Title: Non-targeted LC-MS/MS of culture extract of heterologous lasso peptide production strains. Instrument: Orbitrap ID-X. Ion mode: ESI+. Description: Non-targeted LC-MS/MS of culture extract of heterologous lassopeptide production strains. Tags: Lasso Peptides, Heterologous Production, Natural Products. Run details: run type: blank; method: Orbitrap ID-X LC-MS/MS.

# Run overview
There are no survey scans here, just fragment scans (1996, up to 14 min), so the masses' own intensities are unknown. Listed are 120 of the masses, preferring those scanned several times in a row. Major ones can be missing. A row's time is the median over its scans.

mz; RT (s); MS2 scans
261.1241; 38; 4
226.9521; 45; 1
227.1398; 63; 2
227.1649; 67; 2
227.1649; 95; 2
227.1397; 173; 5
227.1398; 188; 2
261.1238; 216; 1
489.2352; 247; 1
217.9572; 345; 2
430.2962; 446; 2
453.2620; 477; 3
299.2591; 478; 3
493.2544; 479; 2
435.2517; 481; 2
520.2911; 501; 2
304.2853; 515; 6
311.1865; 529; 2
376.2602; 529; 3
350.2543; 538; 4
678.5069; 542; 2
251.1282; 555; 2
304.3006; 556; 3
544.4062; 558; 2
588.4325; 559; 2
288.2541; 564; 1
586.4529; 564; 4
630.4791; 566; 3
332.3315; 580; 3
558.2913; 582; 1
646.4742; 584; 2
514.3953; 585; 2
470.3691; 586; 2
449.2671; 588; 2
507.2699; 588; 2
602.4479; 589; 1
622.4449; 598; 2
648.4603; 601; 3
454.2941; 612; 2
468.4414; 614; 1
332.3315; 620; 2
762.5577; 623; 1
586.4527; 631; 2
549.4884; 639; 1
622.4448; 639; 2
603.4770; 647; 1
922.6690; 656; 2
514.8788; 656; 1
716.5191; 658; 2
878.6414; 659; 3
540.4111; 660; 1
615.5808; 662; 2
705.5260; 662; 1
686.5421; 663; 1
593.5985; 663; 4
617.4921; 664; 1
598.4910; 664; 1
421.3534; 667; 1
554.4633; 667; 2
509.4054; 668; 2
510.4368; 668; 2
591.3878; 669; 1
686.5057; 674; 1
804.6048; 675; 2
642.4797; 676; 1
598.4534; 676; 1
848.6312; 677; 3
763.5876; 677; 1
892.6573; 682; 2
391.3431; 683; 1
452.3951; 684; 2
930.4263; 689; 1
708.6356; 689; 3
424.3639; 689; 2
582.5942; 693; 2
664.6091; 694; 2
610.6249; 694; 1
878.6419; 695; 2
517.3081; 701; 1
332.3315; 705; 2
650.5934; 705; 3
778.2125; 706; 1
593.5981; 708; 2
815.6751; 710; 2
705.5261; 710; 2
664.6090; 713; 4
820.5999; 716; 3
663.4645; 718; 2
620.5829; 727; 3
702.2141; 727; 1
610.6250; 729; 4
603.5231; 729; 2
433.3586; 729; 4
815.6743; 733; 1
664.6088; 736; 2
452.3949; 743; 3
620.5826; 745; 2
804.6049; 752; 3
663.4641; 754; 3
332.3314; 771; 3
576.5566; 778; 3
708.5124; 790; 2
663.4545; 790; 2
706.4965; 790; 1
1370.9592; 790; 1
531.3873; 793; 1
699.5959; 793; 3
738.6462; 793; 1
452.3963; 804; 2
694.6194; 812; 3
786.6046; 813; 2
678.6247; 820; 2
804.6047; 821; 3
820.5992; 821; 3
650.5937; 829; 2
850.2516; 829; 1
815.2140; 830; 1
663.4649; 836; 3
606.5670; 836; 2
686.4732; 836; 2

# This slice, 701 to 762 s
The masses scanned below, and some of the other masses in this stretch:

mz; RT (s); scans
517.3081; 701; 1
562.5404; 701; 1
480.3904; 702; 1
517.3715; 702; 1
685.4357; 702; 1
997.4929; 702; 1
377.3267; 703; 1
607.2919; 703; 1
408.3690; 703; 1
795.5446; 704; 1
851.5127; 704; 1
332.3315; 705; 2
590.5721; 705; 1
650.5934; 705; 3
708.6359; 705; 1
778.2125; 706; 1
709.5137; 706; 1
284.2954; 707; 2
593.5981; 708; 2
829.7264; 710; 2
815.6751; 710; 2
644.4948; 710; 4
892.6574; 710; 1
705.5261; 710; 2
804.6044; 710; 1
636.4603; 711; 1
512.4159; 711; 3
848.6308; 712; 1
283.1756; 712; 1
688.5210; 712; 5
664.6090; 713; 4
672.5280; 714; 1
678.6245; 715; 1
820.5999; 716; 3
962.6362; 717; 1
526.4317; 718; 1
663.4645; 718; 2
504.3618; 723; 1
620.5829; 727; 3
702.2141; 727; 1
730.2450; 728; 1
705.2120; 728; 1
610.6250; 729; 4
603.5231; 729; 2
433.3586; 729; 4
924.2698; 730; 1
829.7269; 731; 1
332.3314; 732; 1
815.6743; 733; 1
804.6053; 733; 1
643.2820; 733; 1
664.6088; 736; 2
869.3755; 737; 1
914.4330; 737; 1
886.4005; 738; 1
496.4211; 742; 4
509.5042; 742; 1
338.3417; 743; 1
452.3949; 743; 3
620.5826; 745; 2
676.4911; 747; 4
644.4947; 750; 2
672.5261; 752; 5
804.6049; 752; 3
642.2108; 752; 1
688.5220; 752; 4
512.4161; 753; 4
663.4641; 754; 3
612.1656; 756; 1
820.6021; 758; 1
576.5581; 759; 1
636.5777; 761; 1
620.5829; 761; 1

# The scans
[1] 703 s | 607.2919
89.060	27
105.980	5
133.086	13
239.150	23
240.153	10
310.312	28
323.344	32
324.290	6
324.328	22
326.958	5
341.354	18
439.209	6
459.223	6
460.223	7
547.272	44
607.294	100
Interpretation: Tentative composition C36H39N4O5+. This scan alone may not settle the call.

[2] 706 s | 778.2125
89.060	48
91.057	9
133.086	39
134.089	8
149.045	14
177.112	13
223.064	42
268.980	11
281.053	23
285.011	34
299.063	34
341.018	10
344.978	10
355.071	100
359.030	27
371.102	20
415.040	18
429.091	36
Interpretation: Small ions: 149.045 C6H5N4O+, 89.060 C4H9O2+.

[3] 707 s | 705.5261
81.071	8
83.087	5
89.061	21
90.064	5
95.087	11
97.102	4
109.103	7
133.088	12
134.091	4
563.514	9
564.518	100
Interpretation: Tentative composition C38H75NO8P+. What was isolated is the M+1 isotope of that ion.

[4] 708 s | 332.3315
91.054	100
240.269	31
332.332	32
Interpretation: [M]+ of C23H42N: Benzyl-dimethyl-tetradecylammonium, CCCCCCCCCCCCCC[N+](C)(C)Cc1ccccc1, or an isomer much like it. Estimated probability 0.97. Class: Benzene and substituted derivatives.
Fragment ions: 91.054 C7H7+ | 240.269 C16H34N+ (C7H8 lost) | 332.332 C23H42N+ (precursor)

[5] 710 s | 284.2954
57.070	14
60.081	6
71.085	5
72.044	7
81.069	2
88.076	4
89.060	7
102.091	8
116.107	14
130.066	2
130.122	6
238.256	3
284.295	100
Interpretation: Composition C18H38NO+; not identified further. May be an in-source fragment. Estimated probability 1.00.
Fragment ions: 57.070 C4H9+ | 60.081 C3H10N+ | 71.085 C5H11+ | 72.044 C3H6NO+ | 81.069 C6H9+ | 88.076 C4H10NO+ | 102.091 C5H12NO+ | 116.107 C6H14NO+ | 130.122 C7H16NO+ | 284.295 C18H38NO+ (precursor)

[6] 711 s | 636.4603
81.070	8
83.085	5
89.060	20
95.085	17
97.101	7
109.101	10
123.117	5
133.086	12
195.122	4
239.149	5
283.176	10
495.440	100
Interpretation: phosphatidylethanolamine; PE 28:0; C33H66NO8P; [M+H]+.
Fragment ions: 81.070 C6H9+ | 83.085 C6H11+ | 95.085 C7H11+ | 97.101 C7H13+ | 109.101 C8H13+ | 123.117 C9H15+ | 195.122 C8H19O5+ | 495.440 C31H59O4+

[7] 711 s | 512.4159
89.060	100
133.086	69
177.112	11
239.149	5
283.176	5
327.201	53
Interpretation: Likely formula C26H54O8 ([M+NH4]+, ion C26H58NO8+). Estimated probability 0.96. Class: Organooxygen compounds.
Fragment ions: 89.060 C4H9O2+ | 239.149 C10H23O6+ | 283.176 C12H27O7+ | 327.201 C14H31O8+

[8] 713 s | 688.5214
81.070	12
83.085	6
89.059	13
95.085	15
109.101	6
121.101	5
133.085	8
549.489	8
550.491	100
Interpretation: Tentative composition C34H74NO12+. This scan alone may not settle the call.

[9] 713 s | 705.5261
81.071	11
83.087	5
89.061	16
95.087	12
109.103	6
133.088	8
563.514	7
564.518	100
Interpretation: Tentative composition C38H75NO8P+. What was isolated is the M+1 isotope of that ion.

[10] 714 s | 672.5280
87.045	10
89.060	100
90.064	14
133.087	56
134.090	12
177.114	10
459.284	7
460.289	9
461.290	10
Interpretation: Tentative composition C34H74NO11+. The call may need more than this one scan. Estimated probability 0.55.
Fragment ions: 87.045 C4H7O2+ | 89.060 C4H9O2+
Ranked candidates for C34H70O11 [M+NH4]+: CCCCCCCCCCCCCCOCCOCCOCCOCCOCCOCCOCCOCCOCCOCCO (0.22) | not listed (0.78)

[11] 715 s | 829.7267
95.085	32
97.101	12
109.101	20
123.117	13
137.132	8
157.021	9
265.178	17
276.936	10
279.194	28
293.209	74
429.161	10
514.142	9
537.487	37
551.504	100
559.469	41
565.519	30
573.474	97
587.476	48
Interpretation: Tentative composition C51H98NaO6+.
Fragment ions: 95.085 C7H11+ | 97.101 C7H13+ | 109.101 C8H13+ | 123.117 C9H15+ | 137.132 C10H17+ | 265.178 C16H25O3+ | 279.194 C17H27O3+ | 293.209 C16H30NaO3+ | 537.487 C34H65O4+ | 551.504 C35H67O4+ | 559.469 C34H64NaO4+ | 565.519 C36H69O4+

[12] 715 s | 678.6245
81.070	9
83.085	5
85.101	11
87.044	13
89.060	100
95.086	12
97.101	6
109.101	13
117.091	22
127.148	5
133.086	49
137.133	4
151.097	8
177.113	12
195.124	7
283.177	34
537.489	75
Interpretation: Small ions: 151.097 C7H11N4+, 127.148 C9H19+, 117.091 C6H13O2+, 109.101 C8H13+, 97.101 C7H13+, 95.086 C7H11+, 89.060 C4H9O2+, 87.044 C4H7O2+, 85.101 C6H13+, 83.085 C6H11+, 81.070 C6H9+.

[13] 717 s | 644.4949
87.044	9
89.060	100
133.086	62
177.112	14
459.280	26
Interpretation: Level 3: related to the [M+NH4]+ ion of Polidocanol, CCCCCCCCCCCCOCCOCCOCCOCCOCCOCCOCCOCCOCCO, with +C2H4O (+44.0262 Da). Formula C32H66O11, [M+NH4]+. The formula is firmer than the structure.
Fragment ions: 87.044 C4H7O2+ | 89.060 C4H9O2+ | 459.280 C20H43O11+

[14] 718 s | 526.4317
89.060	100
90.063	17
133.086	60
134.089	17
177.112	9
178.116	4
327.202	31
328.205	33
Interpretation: Likely formula C27H56O8 ([M+NH4]+, ion C27H60NO8+). Estimated probability 0.92. Class: Organooxygen compounds.
Fragment ions: 327.202 C14H31O8+
Ranked candidates for C27H56O8 [M+NH4]+: CCCCCCCCCCCCCOCCOCCOCCOCCOCCOCCOCCO (0.18) | CCCCCCCCCCCC(C)OCCOCCOCCOCCOCCOCCOCCO (in silico) (0.06) | not listed (0.76)

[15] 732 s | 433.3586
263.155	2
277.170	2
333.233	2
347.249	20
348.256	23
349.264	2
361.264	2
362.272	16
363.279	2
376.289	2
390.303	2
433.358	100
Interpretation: Tentative composition C30H45N2+. Estimated probability 0.63.
Fragment ions: 263.155 C18H19N2+ | 277.170 C19H21N2+ | 333.233 C23H29N2+ | 347.249 C24H31N2+ (C6H14 lost) | 348.256 C24H32N2+• | 349.264 C24H33N2+ (C6H12 lost) | 361.264 C25H33N2+ (C5H12 lost) | 362.272 C25H34N2+• | 363.279 C25H35N2+ (C5H10 lost) | 433.358 C30H45N2+ (precursor)
Ranked candidates for C30H44N2 [M+H]+: 1,2,3-trihexylphenazine, CCCCCCc1cc2nc3ccccc3nc2c(CCCCCC)c1CCCCCC (0.04) | 2,3,4-trihexyl-1,10-phenanthroline, CCCCCCc1nc2c(ccc3cccnc32)c(CCCCCC)c1CCCCCC (0.03) | 2,3,4,7,8,9-hexapropyl-1,10-phenanthroline, CCCc1nc2c(ccc3c(CCC)c(CCC)c(CCC)nc32)c(CCC)c1CCC (0.03) | not listed (0.90)

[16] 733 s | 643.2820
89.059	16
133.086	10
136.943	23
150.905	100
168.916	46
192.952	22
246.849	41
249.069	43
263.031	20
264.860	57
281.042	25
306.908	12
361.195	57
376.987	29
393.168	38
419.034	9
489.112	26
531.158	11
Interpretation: Small ions: 89.059 C4H9O2+.

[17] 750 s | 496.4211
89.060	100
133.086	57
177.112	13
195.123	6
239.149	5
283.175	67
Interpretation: Likely formula C26H54O7 ([M+NH4]+, ion C26H58NO7+). Estimated probability 0.92. Class: Organooxygen compounds.
Fragment ions: 195.123 C8H19O5+ | 239.149 C10H23O6+ | 283.175 C12H27O7+

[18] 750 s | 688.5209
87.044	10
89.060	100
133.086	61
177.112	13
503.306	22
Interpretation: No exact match. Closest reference: Polidocanol, CCCCCCCCCCCCOCCOCCOCCOCCOCCOCCOCCOCCOCCO ([M+NH4]+ 600.4681), shifted by +88.0524 (+C4H8O2). Likely C34H70O12, observed as [M+NH4]+. The formula is firmer than the structure.
Fragment ions: 87.044 C4H7O2+ | 89.060 C4H9O2+ | 503.306 C22H47O12+

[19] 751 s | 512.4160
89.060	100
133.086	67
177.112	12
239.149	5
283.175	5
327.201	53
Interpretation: Likely formula C26H54O8 ([M+NH4]+, ion C26H58NO8+). Estimated probability 0.96. Class: Organooxygen compounds.
Fragment ions: 89.060 C4H9O2+ | 239.149 C10H23O6+ | 283.175 C12H27O7+ | 327.201 C14H31O8+

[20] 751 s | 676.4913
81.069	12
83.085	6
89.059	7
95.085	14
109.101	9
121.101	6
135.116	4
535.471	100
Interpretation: phosphatidylethanolamine; PE 31:1; C36H70NO8P; [M+H]+. Only the total of carbons and double bonds is known.
Fragment ions: 81.069 C6H9+ | 83.085 C6H11+ | 95.085 C7H11+ | 109.101 C8H13+ | 121.101 C9H13+ | 135.116 C10H15+ | 535.471 C34H63O4+

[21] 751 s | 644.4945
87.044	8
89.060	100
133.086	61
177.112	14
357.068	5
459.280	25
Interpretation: Likely formula C32H66O11 ([M+NH4]+, ion C32H70NO11+). Estimated probability 0.90. Class: Organooxygen compounds.
Fragment ions: 87.044 C4H7O2+ | 89.060 C4H9O2+ | 459.280 C20H43O11+
Ranked candidates for C32H66O11 [M+NH4]+: CCCCCCCCCCCCOCCOCCOCCOCCOCCOCCOCCOCCOCCOCCO (0.37) | CC(C)CC(C)CC(CC(C)C)OCCOCCOCCOCCOCCOCCOCCOCCOCCOCCO (0.06) | CCCCCCCCCCC(C)OCCOCCOCCOCCOCCOCCOCCOCCOCCOCCO (in silico) (0.04) | not listed (0.53)

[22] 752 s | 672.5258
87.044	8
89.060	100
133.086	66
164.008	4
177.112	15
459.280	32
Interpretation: Likely formula C34H70O11 ([M+NH4]+, ion C34H74NO11+). Estimated probability 0.93. Class: Organooxygen compounds.
Fragment ions: 87.044 C4H7O2+ | 89.060 C4H9O2+ | 459.280 C20H43O11+
Ranked candidates for C34H70O11 [M+NH4]+: CCCCCCCCCCCCCCOCCOCCOCCOCCOCCOCCOCCOCCOCCOCCO (0.28) | CCCCCCCCCCCCC(C)OCCOCCOCCOCCOCCOCCOCCOCCOCCOCCO (in silico) (0.05) | not listed (0.67)

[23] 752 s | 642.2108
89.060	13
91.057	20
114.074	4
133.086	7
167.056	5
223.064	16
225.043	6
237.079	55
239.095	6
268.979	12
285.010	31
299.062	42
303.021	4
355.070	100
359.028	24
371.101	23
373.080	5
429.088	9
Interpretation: Reads as siloxane background ion. Estimated probability 0.95.

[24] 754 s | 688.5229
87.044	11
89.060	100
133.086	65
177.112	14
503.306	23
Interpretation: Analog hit: Polidocanol | CCCCCCCCCCCCOCCOCCOCCOCCOCCOCCOCCOCCOCCO | [M+NH4]+ | delta +88.0524 | +C4H8O2. Formula C34H70O12, [M+NH4]+. The link is tentative.
Fragment ions: 87.044 C4H7O2+ | 89.060 C4H9O2+ | 503.306 C22H47O12+

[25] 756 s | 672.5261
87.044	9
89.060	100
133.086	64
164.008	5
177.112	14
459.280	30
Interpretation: Likely formula C34H70O11 ([M+NH4]+, ion C34H74NO11+). Estimated probability 0.93. Class: Organooxygen compounds.
Fragment ions: 87.044 C4H7O2+ | 89.060 C4H9O2+ | 459.280 C20H43O11+
Ranked candidates for C34H70O11 [M+NH4]+: CCCCCCCCCCCCCCOCCOCCOCCOCCOCCOCCOCCOCCOCCOCCO (0.28) | CCCCCCCCCCCCC(C)OCCOCCOCCOCCOCCOCCOCCOCCOCCOCCO (in silico) (0.05) | not listed (0.67)

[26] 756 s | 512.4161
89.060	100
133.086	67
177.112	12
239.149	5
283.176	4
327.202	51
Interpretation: Likely formula C26H54O8 ([M+NH4]+, ion C26H58NO8+). Estimated probability 0.96. Class: Organooxygen compounds.
Fragment ions: 89.060 C4H9O2+ | 239.149 C10H23O6+ | 327.202 C14H31O8+

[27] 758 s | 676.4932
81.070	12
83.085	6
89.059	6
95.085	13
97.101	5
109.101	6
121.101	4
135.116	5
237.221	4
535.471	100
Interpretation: [M+H]+ of PE 31:1, C36H70NO8P (rule-based lipid annotation).
Fragment ions: 81.070 C6H9+ | 83.085 C6H11+ | 95.085 C7H11+ | 97.101 C7H13+ | 109.101 C8H13+ | 121.101 C9H13+ | 135.116 C10H15+ | 237.221 C16H29O+ | 535.471 C34H63O4+

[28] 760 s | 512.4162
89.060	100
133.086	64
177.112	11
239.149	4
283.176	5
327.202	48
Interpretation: Likely formula C26H54O8 ([M+NH4]+, ion C26H58NO8+). Estimated probability 0.96. Class: Organooxygen compounds.
Fragment ions: 89.060 C4H9O2+ | 239.149 C10H23O6+ | 327.202 C14H31O8+

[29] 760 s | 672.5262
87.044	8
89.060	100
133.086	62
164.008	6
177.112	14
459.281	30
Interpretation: Likely formula C34H70O11 ([M+NH4]+, ion C34H74NO11+). Estimated probability 0.93. Class: Organooxygen compounds.
Fragment ions: 87.044 C4H7O2+ | 89.060 C4H9O2+ | 459.281 C20H43O11+
Ranked candidates for C34H70O11 [M+NH4]+: CCCCCCCCCCCCCCOCCOCCOCCOCCOCCOCCOCCOCCOCCOCCO (0.28) | CCCCCCCCCCCCC(C)OCCOCCOCCOCCOCCOCCOCCOCCOCCOCCO (in silico) (0.05) | not listed (0.67)

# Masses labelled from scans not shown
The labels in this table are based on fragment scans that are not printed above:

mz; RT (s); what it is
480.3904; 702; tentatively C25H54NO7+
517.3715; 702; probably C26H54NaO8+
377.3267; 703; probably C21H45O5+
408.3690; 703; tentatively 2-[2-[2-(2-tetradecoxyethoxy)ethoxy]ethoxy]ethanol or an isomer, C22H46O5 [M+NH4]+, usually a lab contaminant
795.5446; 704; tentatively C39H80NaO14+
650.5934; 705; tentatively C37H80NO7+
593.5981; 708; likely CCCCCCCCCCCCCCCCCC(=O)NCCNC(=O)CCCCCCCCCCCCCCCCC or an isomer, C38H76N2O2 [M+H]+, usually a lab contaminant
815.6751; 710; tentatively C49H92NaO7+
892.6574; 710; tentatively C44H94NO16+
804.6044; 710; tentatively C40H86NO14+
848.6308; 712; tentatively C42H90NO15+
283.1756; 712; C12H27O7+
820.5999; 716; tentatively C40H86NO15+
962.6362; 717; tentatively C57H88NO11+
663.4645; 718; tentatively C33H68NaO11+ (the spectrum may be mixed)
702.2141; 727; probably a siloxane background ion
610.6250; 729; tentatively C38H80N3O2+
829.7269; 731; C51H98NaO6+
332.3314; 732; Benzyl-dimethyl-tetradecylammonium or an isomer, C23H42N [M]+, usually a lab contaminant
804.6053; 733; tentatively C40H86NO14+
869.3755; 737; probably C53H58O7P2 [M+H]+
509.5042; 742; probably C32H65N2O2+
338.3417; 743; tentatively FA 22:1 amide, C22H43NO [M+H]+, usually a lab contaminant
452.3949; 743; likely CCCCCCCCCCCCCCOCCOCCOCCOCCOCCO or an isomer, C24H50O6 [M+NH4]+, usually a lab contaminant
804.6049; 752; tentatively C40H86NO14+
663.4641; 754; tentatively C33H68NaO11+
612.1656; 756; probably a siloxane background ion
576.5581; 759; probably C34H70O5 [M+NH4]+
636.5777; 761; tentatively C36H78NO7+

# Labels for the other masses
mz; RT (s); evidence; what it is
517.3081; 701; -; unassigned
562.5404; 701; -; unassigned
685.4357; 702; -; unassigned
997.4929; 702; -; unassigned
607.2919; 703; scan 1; tentatively C36H39N4O5+
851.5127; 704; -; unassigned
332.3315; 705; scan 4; Benzyl-dimethyl-tetradecylammonium or an isomer, C23H42N [M]+, usually a lab contaminant
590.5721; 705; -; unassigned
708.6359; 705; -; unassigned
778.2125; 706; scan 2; unassigned
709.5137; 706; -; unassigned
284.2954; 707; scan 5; C18H38NO+
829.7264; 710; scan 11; tentatively C51H98NaO6+
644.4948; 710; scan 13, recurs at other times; probably C32H66O11 [M+NH4]+ (perhaps background, or a peak's tail)
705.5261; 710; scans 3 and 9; perhaps an isotope peak of C38H75NO8P+
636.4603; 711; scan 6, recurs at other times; PE 28:0, C33H66NO8P [M+H]+ (perhaps background, or a peak's tail)
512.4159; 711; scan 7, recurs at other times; probably C26H54O8 [M+NH4]+ (perhaps background, or a peak's tail)
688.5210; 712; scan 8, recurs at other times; tentatively C34H74NO12+ (perhaps background, or a peak's tail)
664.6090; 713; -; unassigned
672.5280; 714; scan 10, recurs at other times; tentatively C34H74NO11+ (perhaps background, or a peak's tail)
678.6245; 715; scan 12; unassigned
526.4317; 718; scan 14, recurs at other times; probably C27H56O8 [M+NH4]+ (perhaps background, or a peak's tail)
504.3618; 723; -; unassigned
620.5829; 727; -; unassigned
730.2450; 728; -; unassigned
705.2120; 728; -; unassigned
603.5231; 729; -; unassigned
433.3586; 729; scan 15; tentatively C30H45N2+
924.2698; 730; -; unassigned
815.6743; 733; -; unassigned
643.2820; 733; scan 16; unassigned
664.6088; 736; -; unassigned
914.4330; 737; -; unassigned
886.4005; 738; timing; probably [M+NH4]+ of the molecule that gives 869.3755 (C53H58O7P2)
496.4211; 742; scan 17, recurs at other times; probably C26H54O7 [M+NH4]+ (perhaps background, or a peak's tail)
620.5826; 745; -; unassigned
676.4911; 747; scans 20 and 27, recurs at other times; PE 31:1, C36H70NO8P [M+H]+ (perhaps background, or a peak's tail)
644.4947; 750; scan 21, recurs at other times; probably C32H66O11 [M+NH4]+ (perhaps background, or a peak's tail)
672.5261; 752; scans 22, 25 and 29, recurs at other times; probably C34H70O11 [M+NH4]+ (perhaps background, or a peak's tail)
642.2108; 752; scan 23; probably a siloxane background ion
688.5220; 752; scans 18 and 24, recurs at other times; probably C34H70O12 [M+NH4]+ (perhaps background, or a peak's tail)
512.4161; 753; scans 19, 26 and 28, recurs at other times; probably C26H54O8 [M+NH4]+ (perhaps background, or a peak's tail)
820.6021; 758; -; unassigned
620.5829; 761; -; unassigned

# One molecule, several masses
- At 737 s, 2 masses probably come from one molecule, C53H58O7P2: 869.3755 [M+H]+ and 886.4005 [M+NH4]+.